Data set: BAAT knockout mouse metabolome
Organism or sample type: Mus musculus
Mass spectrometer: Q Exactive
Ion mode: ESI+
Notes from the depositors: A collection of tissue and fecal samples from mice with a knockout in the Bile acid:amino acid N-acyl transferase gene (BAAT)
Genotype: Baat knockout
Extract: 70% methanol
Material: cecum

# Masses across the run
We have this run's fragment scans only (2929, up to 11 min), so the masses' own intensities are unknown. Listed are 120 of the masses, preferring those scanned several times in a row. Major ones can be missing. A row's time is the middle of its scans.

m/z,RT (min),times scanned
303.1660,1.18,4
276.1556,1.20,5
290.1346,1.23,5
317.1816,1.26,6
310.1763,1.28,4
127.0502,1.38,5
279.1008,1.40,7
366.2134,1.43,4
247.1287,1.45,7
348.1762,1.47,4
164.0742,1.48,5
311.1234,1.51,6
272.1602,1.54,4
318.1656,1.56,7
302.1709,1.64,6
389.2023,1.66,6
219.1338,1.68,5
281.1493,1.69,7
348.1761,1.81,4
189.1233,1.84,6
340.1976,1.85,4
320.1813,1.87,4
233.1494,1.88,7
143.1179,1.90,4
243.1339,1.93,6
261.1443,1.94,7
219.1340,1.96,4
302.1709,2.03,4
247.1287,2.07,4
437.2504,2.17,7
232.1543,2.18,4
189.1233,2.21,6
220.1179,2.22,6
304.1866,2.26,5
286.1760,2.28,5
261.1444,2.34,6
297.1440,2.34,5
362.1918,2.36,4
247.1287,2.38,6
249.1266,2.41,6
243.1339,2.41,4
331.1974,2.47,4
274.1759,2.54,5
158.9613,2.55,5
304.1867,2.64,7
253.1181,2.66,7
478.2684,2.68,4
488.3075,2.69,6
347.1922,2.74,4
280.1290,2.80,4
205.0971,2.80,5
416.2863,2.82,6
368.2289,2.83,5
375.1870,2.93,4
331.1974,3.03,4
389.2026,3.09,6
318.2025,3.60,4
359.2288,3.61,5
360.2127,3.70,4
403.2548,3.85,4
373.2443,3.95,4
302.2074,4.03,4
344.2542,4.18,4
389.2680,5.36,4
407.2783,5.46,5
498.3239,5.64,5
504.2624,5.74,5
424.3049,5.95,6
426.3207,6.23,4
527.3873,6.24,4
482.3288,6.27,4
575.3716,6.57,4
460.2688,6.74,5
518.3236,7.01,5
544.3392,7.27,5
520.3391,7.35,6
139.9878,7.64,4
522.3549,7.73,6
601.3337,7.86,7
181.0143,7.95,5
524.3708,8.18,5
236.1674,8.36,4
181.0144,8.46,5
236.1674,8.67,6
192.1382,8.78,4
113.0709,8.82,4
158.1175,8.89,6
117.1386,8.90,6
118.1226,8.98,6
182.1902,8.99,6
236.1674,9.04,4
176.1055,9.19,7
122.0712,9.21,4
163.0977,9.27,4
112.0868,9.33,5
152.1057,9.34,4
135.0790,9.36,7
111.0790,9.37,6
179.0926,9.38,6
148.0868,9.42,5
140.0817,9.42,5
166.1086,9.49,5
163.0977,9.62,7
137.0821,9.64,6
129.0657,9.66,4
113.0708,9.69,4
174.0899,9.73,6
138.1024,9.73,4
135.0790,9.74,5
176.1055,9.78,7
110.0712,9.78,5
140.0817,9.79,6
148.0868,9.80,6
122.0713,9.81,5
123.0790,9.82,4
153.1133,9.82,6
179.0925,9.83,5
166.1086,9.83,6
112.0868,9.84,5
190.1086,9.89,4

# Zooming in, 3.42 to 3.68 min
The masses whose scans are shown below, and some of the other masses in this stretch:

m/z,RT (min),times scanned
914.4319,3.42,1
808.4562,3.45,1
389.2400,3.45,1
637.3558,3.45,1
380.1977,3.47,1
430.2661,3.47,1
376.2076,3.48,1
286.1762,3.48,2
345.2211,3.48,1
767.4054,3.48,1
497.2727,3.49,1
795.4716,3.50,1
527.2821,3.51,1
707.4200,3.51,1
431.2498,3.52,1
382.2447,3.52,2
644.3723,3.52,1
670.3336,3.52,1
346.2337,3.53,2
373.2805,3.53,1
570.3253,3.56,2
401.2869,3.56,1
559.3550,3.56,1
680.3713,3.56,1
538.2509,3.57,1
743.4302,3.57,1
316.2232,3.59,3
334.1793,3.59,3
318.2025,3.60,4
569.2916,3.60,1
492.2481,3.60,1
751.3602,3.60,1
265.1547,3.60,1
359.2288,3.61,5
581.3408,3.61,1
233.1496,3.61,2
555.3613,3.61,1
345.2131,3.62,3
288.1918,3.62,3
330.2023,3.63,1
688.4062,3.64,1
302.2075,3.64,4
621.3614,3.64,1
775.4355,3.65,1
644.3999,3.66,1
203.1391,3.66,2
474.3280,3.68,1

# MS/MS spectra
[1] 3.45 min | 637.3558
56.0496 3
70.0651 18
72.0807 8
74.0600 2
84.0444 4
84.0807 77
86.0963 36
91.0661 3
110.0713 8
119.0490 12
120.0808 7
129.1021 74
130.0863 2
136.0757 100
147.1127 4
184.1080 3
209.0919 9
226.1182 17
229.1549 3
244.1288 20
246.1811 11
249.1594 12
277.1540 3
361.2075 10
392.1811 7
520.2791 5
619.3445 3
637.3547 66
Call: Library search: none. Tentative formulas, best first: C30H49N6O9+, score 0.26. Low-mass fragments fit 136.0757 C8H10NO+, 129.1021 C6H13N2O+, 120.0808 C8H10N+, 110.0713 C5H8N3+, 86.0963 C5H12N+, 84.0807 C5H10N+, 72.0807 C4H10N+, 70.0651 C4H8N+. Often a marker: 136.0757 (tyrosine immonium), 86.0963 (leucine or isoleucine immonium), 84.0807 (lysine or pipecolate immonium); isomers are possible.

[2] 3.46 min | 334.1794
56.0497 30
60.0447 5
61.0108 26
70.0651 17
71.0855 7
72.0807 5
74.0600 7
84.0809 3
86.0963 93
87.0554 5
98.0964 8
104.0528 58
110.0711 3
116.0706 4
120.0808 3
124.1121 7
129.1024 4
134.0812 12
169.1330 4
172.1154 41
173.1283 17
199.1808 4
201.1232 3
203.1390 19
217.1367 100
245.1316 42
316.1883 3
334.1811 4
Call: [M+H]+ of C14H27N3O4S; a weak lead is Met-Leu-Ala, CSCCC(N)C(=O)NC(CC(C)C)C(=O)NC(C)C(=O)O or something close to it.
Ranked candidates for C14H27N3O4S [M+H]+:
- 0.13 Met-Leu-Ala, CSCCC(N)C(=O)NC(CC(C)C)C(=O)NC(C)C(=O)O
- 0.09 Met-Ile-Ala, CCC(C)C(NC(=O)C(N)CCSC)C(=O)NC(C)C(=O)O
- 0.78 something else
Assigned peaks:
- 56.0497 C3H6N+
- 60.0447 C2H6NO+
- 61.0108 C2H5S+
- 70.0651 C4H8N+
- 71.0855 C5H11+
- 72.0807 C4H10N+
- 74.0600 C3H8NO+
- 86.0963 C5H12N+
- 87.0554 C3H7N2O+
- 98.0964 C6H12N+
- 104.0528 C4H10NS+
- 116.0706 C5H10NO2+
- 124.1121 C8H14N+
- 134.0812 C5H12NO3+
- 169.1330 C9H17N2O+
- 172.1154 C9H18NS+
- 173.1283 C8H17N2O2+
- 203.1390 C9H19N2O3+
- 217.1367 C10H21N2OS+
- 245.1316 C11H21N2O2S+ loss of C3H7NO2
- 334.1811 C14H28N3O4S+ precursor

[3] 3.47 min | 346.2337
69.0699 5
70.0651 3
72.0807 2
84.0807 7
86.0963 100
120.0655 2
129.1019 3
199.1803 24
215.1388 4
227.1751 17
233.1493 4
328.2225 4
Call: [M+H]+ of C16H31N3O5; a weak lead is Leu-Leu-Thr, CC(C)CC(N)C(=O)NC(CC(C)C)C(=O)NC(C(=O)O)C(C)O or something close to it. Class: Polypeptides.
Assigned peaks:
- 69.0699 C5H9+
- 84.0807 C5H10N+
- 86.0963 C5H12N+
- 199.1803 C11H23N2O+
- 227.1751 C12H23N2O2+
- 233.1493 C10H21N2O4+

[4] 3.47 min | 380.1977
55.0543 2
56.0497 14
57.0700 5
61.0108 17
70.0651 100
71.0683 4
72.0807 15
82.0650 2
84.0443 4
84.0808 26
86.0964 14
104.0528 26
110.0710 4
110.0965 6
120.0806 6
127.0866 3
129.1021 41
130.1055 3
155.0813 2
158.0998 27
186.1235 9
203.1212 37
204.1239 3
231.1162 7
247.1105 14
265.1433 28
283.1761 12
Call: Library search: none. No formula scored well. Low-mass fragments fit 129.1021 C6H13N2O+, 120.0806 C8H10N+, 110.0965 C7H12N+, 86.0964 C5H12N+, 84.0808 C5H10N+, 72.0807 C4H10N+, 70.0651 C4H8N+, 56.0497 C3H6N+. Often a marker: 84.0808 (lysine or pipecolate immonium), 70.0651 (proline immonium); isomers are possible.

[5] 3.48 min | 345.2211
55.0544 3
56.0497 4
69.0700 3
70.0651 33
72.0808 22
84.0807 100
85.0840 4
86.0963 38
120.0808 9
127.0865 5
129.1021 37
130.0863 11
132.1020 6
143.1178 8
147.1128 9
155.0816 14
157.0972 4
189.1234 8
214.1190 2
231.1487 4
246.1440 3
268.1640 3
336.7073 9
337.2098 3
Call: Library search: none. No formula scored well. Low-mass fragments fit 155.0816 C7H11N2O2+, 147.1128 C6H15N2O2+, 143.1178 C7H15N2O+, 132.1020 C6H14NO2+, 130.0863 C6H12NO2+, 129.1021 C6H13N2O+, 120.0808 C8H10N+, 86.0963 C5H12N+, 84.0807 C5H10N+, 72.0808 C4H10N+, 70.0651 C4H8N+. Often a marker: 86.0963 (leucine or isoleucine immonium), 84.0807 (lysine or pipecolate immonium), 70.0651 (proline immonium); isomers are possible.

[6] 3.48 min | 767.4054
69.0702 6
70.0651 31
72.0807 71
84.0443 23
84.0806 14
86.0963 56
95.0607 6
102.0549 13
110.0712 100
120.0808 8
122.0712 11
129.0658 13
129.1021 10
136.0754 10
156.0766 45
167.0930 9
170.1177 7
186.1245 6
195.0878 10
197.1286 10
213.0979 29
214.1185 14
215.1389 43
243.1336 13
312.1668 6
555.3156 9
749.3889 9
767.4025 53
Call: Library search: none. No formula scored well. Low-mass fragments fit 170.1177 C9H16NO2+, 156.0766 C6H10N3O2+, 136.0754 C8H10NO+, 129.1021 C6H13N2O+, 129.0658 C5H9N2O2+, 122.0712 C6H8N3+, 120.0808 C8H10N+, 110.0712 C5H8N3+, 102.0549 C4H8NO2+, 95.0607 C5H7N2+, 86.0963 C5H12N+, 84.0806 C5H10N+, 84.0443 C4H6NO+, 72.0807 C4H10N+, 70.0651 C4H8N+, 69.0702 C5H9+. Often a marker: 110.0712 (histidine immonium), 86.0963 (leucine or isoleucine immonium), 84.0443 (glutamate or glutamine fragment); isomers are possible.

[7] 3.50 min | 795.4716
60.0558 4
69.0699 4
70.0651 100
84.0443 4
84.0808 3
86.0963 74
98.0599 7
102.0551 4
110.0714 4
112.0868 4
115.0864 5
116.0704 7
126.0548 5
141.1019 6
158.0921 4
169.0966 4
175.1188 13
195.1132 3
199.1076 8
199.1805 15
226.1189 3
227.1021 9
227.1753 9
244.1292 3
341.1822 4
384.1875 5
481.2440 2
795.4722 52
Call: Best ion formula, uncertain: C36H63N10O10+. A better scan would help confirm this.
Assigned peaks:
- 69.0699 C5H9+
- 70.0651 C4H8N+
- 84.0443 C4H6NO+
- 86.0963 C5H12N+
- 98.0599 C5H8NO+
- 112.0868 C5H10N3+
- 115.0864 C5H11N2O+
- 116.0704 C5H10NO2+
- 126.0548 C6H8NO2+
- 141.1019 C7H13N2O+
- 158.0921 C6H12N3O2+
- 175.1188 C6H15N4O2+
- 199.1076 C9H15N2O3+
- 199.1805 C11H23N2O+
- 227.1021 C10H15N2O4+
- 227.1753 C12H23N2O2+
- 795.4722 C36H63N10O10+ precursor

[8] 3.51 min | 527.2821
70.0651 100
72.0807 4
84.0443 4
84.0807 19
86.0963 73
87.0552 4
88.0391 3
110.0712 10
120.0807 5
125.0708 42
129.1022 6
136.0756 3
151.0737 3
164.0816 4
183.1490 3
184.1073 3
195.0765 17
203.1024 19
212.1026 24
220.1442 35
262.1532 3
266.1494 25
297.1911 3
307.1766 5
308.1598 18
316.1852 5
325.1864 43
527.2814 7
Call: Best ion formula, uncertain: C23H39N6O8+.
Assigned peaks:
- 70.0651 C4H8N+
- 72.0807 C4H10N+
- 84.0443 C4H6NO+
- 84.0807 C5H10N+
- 86.0963 C5H12N+
- 87.0552 C3H7N2O+
- 110.0712 C5H8N3+
- 120.0807 C8H10N+
- 125.0708 C6H9N2O+
- 129.1022 C6H13N2O+
- 195.0765 C9H11N2O3+
- 203.1024 C8H15N2O4+
- 212.1026 C9H14N3O3+
- 220.1442 C12H18N3O+
- 266.1494 C13H20N3O3+
- 307.1766 C15H23N4O3+
- 308.1598 C15H22N3O4+
- 527.2814 C23H39N6O8+ precursor

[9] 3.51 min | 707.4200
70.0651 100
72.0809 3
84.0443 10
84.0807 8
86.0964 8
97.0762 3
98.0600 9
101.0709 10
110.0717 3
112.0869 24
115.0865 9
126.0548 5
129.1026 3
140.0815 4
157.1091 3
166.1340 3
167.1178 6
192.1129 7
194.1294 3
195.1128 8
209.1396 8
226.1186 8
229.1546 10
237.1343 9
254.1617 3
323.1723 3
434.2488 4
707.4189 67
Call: Best ion formula, uncertain: C32H55N10O8+. This ion alone may not settle the call.
Assigned peaks:
- 70.0651 C4H8N+
- 84.0443 C4H6NO+
- 84.0807 C5H10N+
- 86.0964 C5H12N+
- 98.0600 C5H8NO+
- 101.0709 C4H9N2O+
- 112.0869 C5H10N3+
- 115.0865 C5H11N2O+
- 126.0548 C6H8NO2+
- 167.1178 C9H15N2O+
- 192.1129 C10H14N3O+
- 195.1128 C10H15N2O2+
- 209.1396 C10H17N4O+
- 226.1186 C10H16N3O3+
- 229.1546 C11H21N2O3+
- 237.1343 C11H17N4O2+
- 434.2488 C19H36N3O8+
- 707.4189 C32H55N10O8+ precursor

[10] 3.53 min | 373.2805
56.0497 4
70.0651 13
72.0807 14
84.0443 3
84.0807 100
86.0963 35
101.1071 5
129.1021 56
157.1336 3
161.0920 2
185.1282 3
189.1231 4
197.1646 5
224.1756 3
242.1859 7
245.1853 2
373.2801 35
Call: [M+H]+ of C18H36N4O4; a weak lead is Leu-Lys-Leu, CC(C)CC(N)C(=O)NC(CCCCN)C(=O)NC(CC(C)C)C(=O)O or something close to it. Class: Polypeptides.
Assigned peaks:
- 70.0651 C4H8N+
- 72.0807 C4H10N+
- 84.0807 C5H10N+
- 86.0963 C5H12N+
- 101.1071 C5H13N2+
- 129.1021 C6H13N2O+
- 189.1231 C8H17N2O3+
- 197.1646 C11H21N2O+
- 242.1859 C12H24N3O2+
- 373.2801 C18H37N4O4+ precursor

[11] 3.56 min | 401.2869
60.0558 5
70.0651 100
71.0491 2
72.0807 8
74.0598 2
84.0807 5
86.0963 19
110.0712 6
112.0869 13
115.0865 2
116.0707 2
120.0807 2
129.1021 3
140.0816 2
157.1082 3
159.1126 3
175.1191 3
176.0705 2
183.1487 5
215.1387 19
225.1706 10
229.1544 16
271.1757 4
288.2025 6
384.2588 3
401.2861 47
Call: C18H37N6O4+; most likely C18H36N6O4 as [M+H]+. No structure assigned.
Ranked candidates for C18H36N6O4 [M+H]+:
- 0.08 Arg-Ile-Ile, CCC(C)C(NC(=O)C(NC(=O)C(N)CCCN=C(N)N)C(C)CC)C(=O)O
- 0.04 Arg-Ile-Leu, CCC(C)C(NC(=O)C(N)CCCN=C(N)N)C(=O)NC(CC(C)C)C(=O)O
- 0.04 Arg-Leu-Ile, CCC(C)C(NC(=O)C(CC(C)C)NC(=O)C(N)CCCN=C(N)N)C(=O)O
- 0.84 something else
Assigned peaks:
- 70.0651 C4H8N+
- 72.0807 C4H10N+
- 84.0807 C5H10N+
- 86.0963 C5H12N+
- 110.0712 C5H8N3+
- 112.0869 C5H10N3+
- 183.1487 C10H19N2O+
- 215.1387 C10H19N2O3+
- 225.1706 C11H21N4O+
- 229.1544 C11H21N2O3+
- 271.1757 C12H23N4O3+
- 288.2025 C12H26N5O3+
- 401.2861 C18H37N6O4+ precursor

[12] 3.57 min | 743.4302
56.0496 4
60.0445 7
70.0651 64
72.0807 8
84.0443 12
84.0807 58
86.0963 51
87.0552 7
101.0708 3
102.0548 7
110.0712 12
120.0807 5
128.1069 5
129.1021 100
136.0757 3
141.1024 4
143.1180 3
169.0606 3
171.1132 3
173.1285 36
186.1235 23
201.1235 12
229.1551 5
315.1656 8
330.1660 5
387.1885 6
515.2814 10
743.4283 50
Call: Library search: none. No formula scored well. Low-mass fragments fit 173.1285 C8H17N2O2+, 129.1021 C6H13N2O+, 110.0712 C5H8N3+, 102.0548 C4H8NO2+, 87.0552 C3H7N2O+, 86.0963 C5H12N+, 84.0807 C5H10N+, 84.0443 C4H6NO+, 72.0807 C4H10N+, 70.0651 C4H8N+, 60.0445 C2H6NO+. Often a marker: 86.0963 (leucine or isoleucine immonium), 84.0807 (lysine or pipecolate immonium), 70.0651 (proline immonium); isomers are possible.

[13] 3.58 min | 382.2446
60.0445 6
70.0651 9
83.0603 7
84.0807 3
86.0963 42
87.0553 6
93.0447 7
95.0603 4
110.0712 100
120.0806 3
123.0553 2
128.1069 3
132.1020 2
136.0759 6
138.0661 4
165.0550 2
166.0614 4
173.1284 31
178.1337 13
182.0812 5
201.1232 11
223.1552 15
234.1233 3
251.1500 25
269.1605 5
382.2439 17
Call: [M+H]+ of C18H31N5O4; a weak lead is CCC(C)C(NC(=O)C(NC(=O)C(N)Cc1cnc[nH]1)C(C)CC)C(=O)O or something close to it.
Ranked candidates for C18H31N5O4 [M+H]+:
- 0.06 CCC(C)C(NC(=O)C(NC(=O)C(N)Cc1cnc[nH]1)C(C)CC)C(=O)O
- 0.05 CC(C)CC(NC(=O)C(CC(C)C)NC(=O)C(N)Cc1cnc[nH]1)C(=O)O
- 0.04 CCC(C)C(NC(=O)C(CC(C)C)NC(=O)C(N)Cc1cnc[nH]1)C(=O)O
- 0.04 CCC(C)C(NC(=O)C(N)Cc1cnc[nH]1)C(=O)NC(CC(C)C)C(=O)O
- 0.81 something else
Assigned peaks:
- 60.0445 C2H6NO+
- 70.0651 C4H8N+
- 83.0603 C4H7N2+
- 86.0963 C5H12N+
- 87.0553 C3H7N2O+
- 93.0447 C5H5N2+
- 95.0603 C5H7N2+
- 110.0712 C5H8N3+
- 136.0759 C8H10NO+
- 138.0661 C6H8N3O+
- 166.0614 C7H8N3O2+
- 173.1284 C8H17N2O2+
- 178.1337 C10H16N3+
- 182.0812 C9H12NO3+
- 201.1232 C9H17N2O3+
- 223.1552 C11H19N4O+
- 251.1500 C12H19N4O2+
- 269.1605 C12H21N4O3+
- 382.2439 C18H32N5O4+ precursor

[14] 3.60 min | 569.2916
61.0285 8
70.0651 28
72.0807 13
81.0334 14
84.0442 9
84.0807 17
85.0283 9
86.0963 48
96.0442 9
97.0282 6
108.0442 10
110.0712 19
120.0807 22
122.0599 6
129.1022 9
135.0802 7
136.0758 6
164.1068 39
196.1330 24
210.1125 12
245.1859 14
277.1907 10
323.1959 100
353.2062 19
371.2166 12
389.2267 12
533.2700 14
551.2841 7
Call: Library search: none. Tentative formulas, best first: C25H41N6O9+, score 0.15. Mass differences fit 2 H2O to 533.2700, C12H20O10 to 245.1859. Low-mass fragments fit 164.1068 C10H14NO+, 136.0758 C8H10NO+, 135.0802 C9H11O+, 129.1022 C6H13N2O+, 122.0599 C7H8NO+, 120.0807 C8H10N+, 110.0712 C5H8N3+, 108.0442 C6H6NO+, 97.0282 C5H5O2+, 96.0442 C5H6NO+, 86.0963 C5H12N+, 85.0283 C4H5O2+, 84.0807 C5H10N+, 84.0442 C4H6NO+, 81.0334 C5H5O+, 72.0807 C4H10N+, 70.0651 C4H8N+, 61.0285 C2H5O2+. Often a marker: 120.0807 (phenylalanine immonium), 110.0712 (histidine immonium), 86.0963 (leucine or isoleucine immonium); isomers are possible.

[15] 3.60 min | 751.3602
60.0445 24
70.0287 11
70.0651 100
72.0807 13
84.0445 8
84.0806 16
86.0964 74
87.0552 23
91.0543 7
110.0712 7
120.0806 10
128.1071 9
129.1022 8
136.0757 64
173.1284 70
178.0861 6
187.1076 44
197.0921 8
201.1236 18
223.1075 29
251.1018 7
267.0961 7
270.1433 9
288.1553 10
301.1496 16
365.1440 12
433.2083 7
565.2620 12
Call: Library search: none. Tentative formulas, best first: C32H55N4O16+, score 0.30. Low-mass fragments fit 173.1284 C8H17N2O2+, 136.0757 C8H10NO+, 129.1022 C6H13N2O+, 128.1071 C7H14NO+, 120.0806 C8H10N+, 110.0712 C5H8N3+, 91.0543 C7H7+, 87.0552 C3H7N2O+, 86.0964 C5H12N+, 84.0806 C5H10N+, 84.0445 C4H6NO+, 72.0807 C4H10N+, 70.0651 C4H8N+, 70.0287 C3H4NO+, 60.0445 C2H6NO+. Often a marker: 136.0757 (tyrosine immonium), 86.0964 (leucine or isoleucine immonium), 84.0806 (lysine or pipecolate immonium); isomers are possible.

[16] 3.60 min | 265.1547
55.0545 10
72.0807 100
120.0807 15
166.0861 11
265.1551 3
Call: [M+H]+ of C14H20N2O3; probably Valylphenylalanine, CC(C)C(N)C(=O)NC(Cc1ccccc1)C(=O)O or a near isomer. Class: Carboxylic acids and derivatives.
Assigned peaks:
- 55.0545 C4H7+
- 72.0807 C4H10N+
- 120.0807 C8H10N+
- 166.0861 C9H12NO2+ loss of C5H9NO
- 265.1551 C14H21N2O3+ precursor

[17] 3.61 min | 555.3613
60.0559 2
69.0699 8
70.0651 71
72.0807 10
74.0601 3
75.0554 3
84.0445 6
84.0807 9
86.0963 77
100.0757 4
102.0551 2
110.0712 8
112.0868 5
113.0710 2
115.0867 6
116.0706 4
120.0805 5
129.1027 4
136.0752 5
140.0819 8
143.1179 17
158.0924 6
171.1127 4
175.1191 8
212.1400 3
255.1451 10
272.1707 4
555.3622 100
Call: Best ion formula, uncertain: C25H47N8O6+.
Assigned peaks:
- 69.0699 C5H9+
- 70.0651 C4H8N+
- 72.0807 C4H10N+
- 75.0554 C2H7N2O+
- 84.0445 C4H6NO+
- 84.0807 C5H10N+
- 86.0963 C5H12N+
- 100.0757 C5H10NO+
- 110.0712 C5H8N3+
- 112.0868 C5H10N3+
- 115.0867 C5H11N2O+
- 116.0706 C5H10NO2+
- 120.0805 C8H10N+
- 129.1027 C6H13N2O+
- 136.0752 C8H10NO+
- 140.0819 C6H10N3O+
- 143.1179 C7H15N2O+
- 158.0924 C6H12N3O2+
- 171.1127 C8H15N2O2+
- 175.1191 C6H15N4O2+
- 255.1451 C11H19N4O3+
- 272.1707 C11H22N5O3+
- 555.3622 C25H47N8O6+ precursor

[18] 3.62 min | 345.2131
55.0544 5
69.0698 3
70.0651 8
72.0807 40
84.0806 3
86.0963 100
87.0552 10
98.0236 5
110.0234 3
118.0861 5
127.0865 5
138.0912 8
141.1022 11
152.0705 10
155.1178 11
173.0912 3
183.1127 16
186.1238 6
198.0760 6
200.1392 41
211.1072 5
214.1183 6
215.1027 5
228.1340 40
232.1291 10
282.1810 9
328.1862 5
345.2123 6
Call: [M+H]+ of C15H28N4O5; a weak lead is Ile-Asn-Val, CCC(C)C(N)C(=O)NC(CC(N)=O)C(=O)NC(C(=O)O)C(C)C or something close to it. Class: Polypeptides.
Ranked candidates for C15H28N4O5 [M+H]+:
- 0.38 Ile-Asn-Val, CCC(C)C(N)C(=O)NC(CC(N)=O)C(=O)NC(C(=O)O)C(C)C
- 0.07 Leu-Asn-Val, CC(C)CC(N)C(=O)NC(CC(N)=O)C(=O)NC(C(=O)O)C(C)C
- 0.55 something else
Assigned peaks:
- 55.0544 C4H7+
- 70.0651 C4H8N+
- 72.0807 C4H10N+
- 86.0963 C5H12N+
- 87.0552 C3H7N2O+
- 98.0236 C4H4NO2+
- 118.0861 C5H12NO2+
- 127.0865 C6H11N2O+
- 138.0912 C8H12NO+
- 141.1022 C7H13N2O+
- 152.0705 C8H10NO2+
- 155.1178 C8H15N2O+
- 183.1127 C9H15N2O2+
- 186.1238 C8H16N3O2+
- 198.0760 C9H12NO4+
- 200.1392 C9H18N3O2+
- 211.1072 C10H15N2O3+
- 214.1183 C9H16N3O3+
- 215.1027 C9H15N2O4+
- 228.1340 C10H18N3O3+
- 232.1291 C9H18N3O4+
- 282.1810 C14H24N3O3+ loss of CH5NO2
- 328.1862 C15H26N3O5+ loss of NH3
- 345.2123 C15H29N4O5+ precursor

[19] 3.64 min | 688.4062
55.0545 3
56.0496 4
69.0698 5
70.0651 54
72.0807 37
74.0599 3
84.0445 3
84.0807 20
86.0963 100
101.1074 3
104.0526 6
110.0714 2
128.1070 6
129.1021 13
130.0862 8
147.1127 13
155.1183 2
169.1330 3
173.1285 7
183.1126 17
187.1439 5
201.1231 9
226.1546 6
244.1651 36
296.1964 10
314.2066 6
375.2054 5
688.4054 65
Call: Best ion formula, uncertain: C31H58N7O8S+.
Ranked candidates for C31H57N7O8S [M+H]+:
- 0.21 CCC(C)C(NC(=O)C(NC(=O)C(N)C(C)C)C(C)O)C(=O)NC(CCSC)C(=O)N1CCCC1C(=O)NC(CCCCN)C(=O)O
- 0.79 something else
Assigned peaks:
- 56.0496 C3H6N+
- 69.0698 C5H9+
- 70.0651 C4H8N+
- 72.0807 C4H10N+
- 84.0807 C5H10N+
- 86.0963 C5H12N+
- 104.0526 C4H10NS+
- 128.1070 C7H14NO+
- 129.1021 C6H13N2O+
- 130.0862 C6H12NO2+
- 147.1127 C6H15N2O2+
- 173.1285 C8H17N2O2+
- 183.1126 C9H15N2O2+
- 187.1439 C9H19N2O2+
- 201.1231 C9H17N2O3+
- 226.1546 C11H20N3O2+
- 244.1651 C11H22N3O3+
- 296.1964 C15H26N3O3+
- 314.2066 C15H28N3O4+
- 688.4054 C31H58N7O8S+ precursor

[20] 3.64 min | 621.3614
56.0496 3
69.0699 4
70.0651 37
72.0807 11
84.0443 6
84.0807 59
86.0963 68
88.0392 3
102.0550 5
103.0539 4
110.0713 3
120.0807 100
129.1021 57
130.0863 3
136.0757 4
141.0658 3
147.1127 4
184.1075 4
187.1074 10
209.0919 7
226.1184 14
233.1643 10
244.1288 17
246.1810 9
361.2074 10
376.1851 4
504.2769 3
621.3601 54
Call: C30H49N6O8+; most likely C30H48N6O8 as [M+H]+. No structure assigned.
Assigned peaks:
- 70.0651 C4H8N+
- 72.0807 C4H10N+
- 84.0443 C4H6NO+
- 84.0807 C5H10N+
- 86.0963 C5H12N+
- 102.0550 C4H8NO2+
- 120.0807 C8H10N+
- 129.1021 C6H13N2O+
- 136.0757 C8H10NO+
- 147.1127 C6H15N2O2+
- 187.1074 C8H15N2O3+
- 209.0919 C10H13N2O3+
- 226.1184 C10H16N3O3+
- 233.1643 C14H21N2O+
- 244.1288 C10H18N3O4+
- 246.1810 C11H24N3O3+
- 361.2074 C15H29N4O6+
- 621.3601 C30H49N6O8+ precursor

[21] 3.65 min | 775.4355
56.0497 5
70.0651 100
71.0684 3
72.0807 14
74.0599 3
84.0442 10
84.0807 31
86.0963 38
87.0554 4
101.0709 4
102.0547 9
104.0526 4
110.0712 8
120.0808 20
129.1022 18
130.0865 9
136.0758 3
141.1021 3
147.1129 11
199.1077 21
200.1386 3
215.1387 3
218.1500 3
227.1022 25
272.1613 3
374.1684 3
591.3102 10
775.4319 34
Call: Best ion formula, uncertain: C37H59N8O10+.
Assigned peaks:
- 56.0497 C3H6N+
- 70.0651 C4H8N+
- 72.0807 C4H10N+
- 84.0442 C4H6NO+
- 84.0807 C5H10N+
- 86.0963 C5H12N+
- 102.0547 C4H8NO2+
- 110.0712 C5H8N3+
- 120.0808 C8H10N+
- 129.1022 C6H13N2O+
- 130.0865 C6H12NO2+
- 147.1129 C6H15N2O2+
- 199.1077 C9H15N2O3+
- 227.1022 C10H15N2O4+
- 591.3102 C23H43N8O10+
- 775.4319 C37H59N8O10+ precursor

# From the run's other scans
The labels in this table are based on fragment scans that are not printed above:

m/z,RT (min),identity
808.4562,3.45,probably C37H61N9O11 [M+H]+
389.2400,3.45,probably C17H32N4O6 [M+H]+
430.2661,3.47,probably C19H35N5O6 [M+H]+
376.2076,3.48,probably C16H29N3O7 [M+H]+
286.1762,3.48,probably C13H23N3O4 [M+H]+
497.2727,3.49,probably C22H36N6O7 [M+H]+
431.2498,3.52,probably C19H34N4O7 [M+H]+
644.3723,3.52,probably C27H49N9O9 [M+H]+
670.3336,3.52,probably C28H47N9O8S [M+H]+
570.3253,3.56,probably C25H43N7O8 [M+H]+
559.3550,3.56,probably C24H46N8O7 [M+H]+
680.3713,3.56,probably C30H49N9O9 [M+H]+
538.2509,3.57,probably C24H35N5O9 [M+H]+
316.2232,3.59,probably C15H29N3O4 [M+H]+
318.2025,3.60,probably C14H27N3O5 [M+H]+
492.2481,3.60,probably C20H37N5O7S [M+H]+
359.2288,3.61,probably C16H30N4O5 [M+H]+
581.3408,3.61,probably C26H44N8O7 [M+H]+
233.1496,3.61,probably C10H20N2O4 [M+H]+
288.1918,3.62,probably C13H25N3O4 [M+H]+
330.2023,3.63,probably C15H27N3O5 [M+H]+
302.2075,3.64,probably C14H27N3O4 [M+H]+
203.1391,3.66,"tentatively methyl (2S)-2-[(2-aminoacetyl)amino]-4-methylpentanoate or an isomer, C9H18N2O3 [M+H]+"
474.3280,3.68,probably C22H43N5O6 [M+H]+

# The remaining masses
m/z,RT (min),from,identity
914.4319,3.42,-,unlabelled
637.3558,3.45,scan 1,unlabelled
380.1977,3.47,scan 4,unlabelled
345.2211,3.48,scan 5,unlabelled
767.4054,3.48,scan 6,unlabelled
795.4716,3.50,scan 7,tentatively C36H63N10O10+
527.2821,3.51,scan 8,tentatively C23H39N6O8+
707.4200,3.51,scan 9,tentatively C32H55N10O8+
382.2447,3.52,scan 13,"tentatively CCC(C)C(NC(=O)C(NC(=O)C(N)Cc1cnc[nH]1)C(C)CC)C(=O)O or an isomer, C18H31N5O4 [M+H]+"
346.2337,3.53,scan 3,"tentatively Leu-Leu-Thr or an isomer, C16H31N3O5 [M+H]+"
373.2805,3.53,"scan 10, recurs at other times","tentatively Leu-Lys-Leu or an isomer, C18H36N4O4 [M+H]+ (perhaps background, or a peak's tail)"
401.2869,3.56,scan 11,probably C18H36N6O4 [M+H]+
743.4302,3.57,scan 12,unlabelled
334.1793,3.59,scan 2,"tentatively Met-Leu-Ala or an isomer, C14H27N3O4S [M+H]+"
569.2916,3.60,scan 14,unlabelled
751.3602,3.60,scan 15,unlabelled
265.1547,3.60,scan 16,"likely Valylphenylalanine or an isomer, C14H20N2O3 [M+H]+"
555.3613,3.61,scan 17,tentatively C25H47N8O6+
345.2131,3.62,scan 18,"tentatively Ile-Asn-Val or an isomer, C15H28N4O5 [M+H]+"
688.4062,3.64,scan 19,tentatively C31H58N7O8S+
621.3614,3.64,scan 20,probably C30H48N6O8 [M+H]+
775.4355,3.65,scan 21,tentatively C37H59N8O10+
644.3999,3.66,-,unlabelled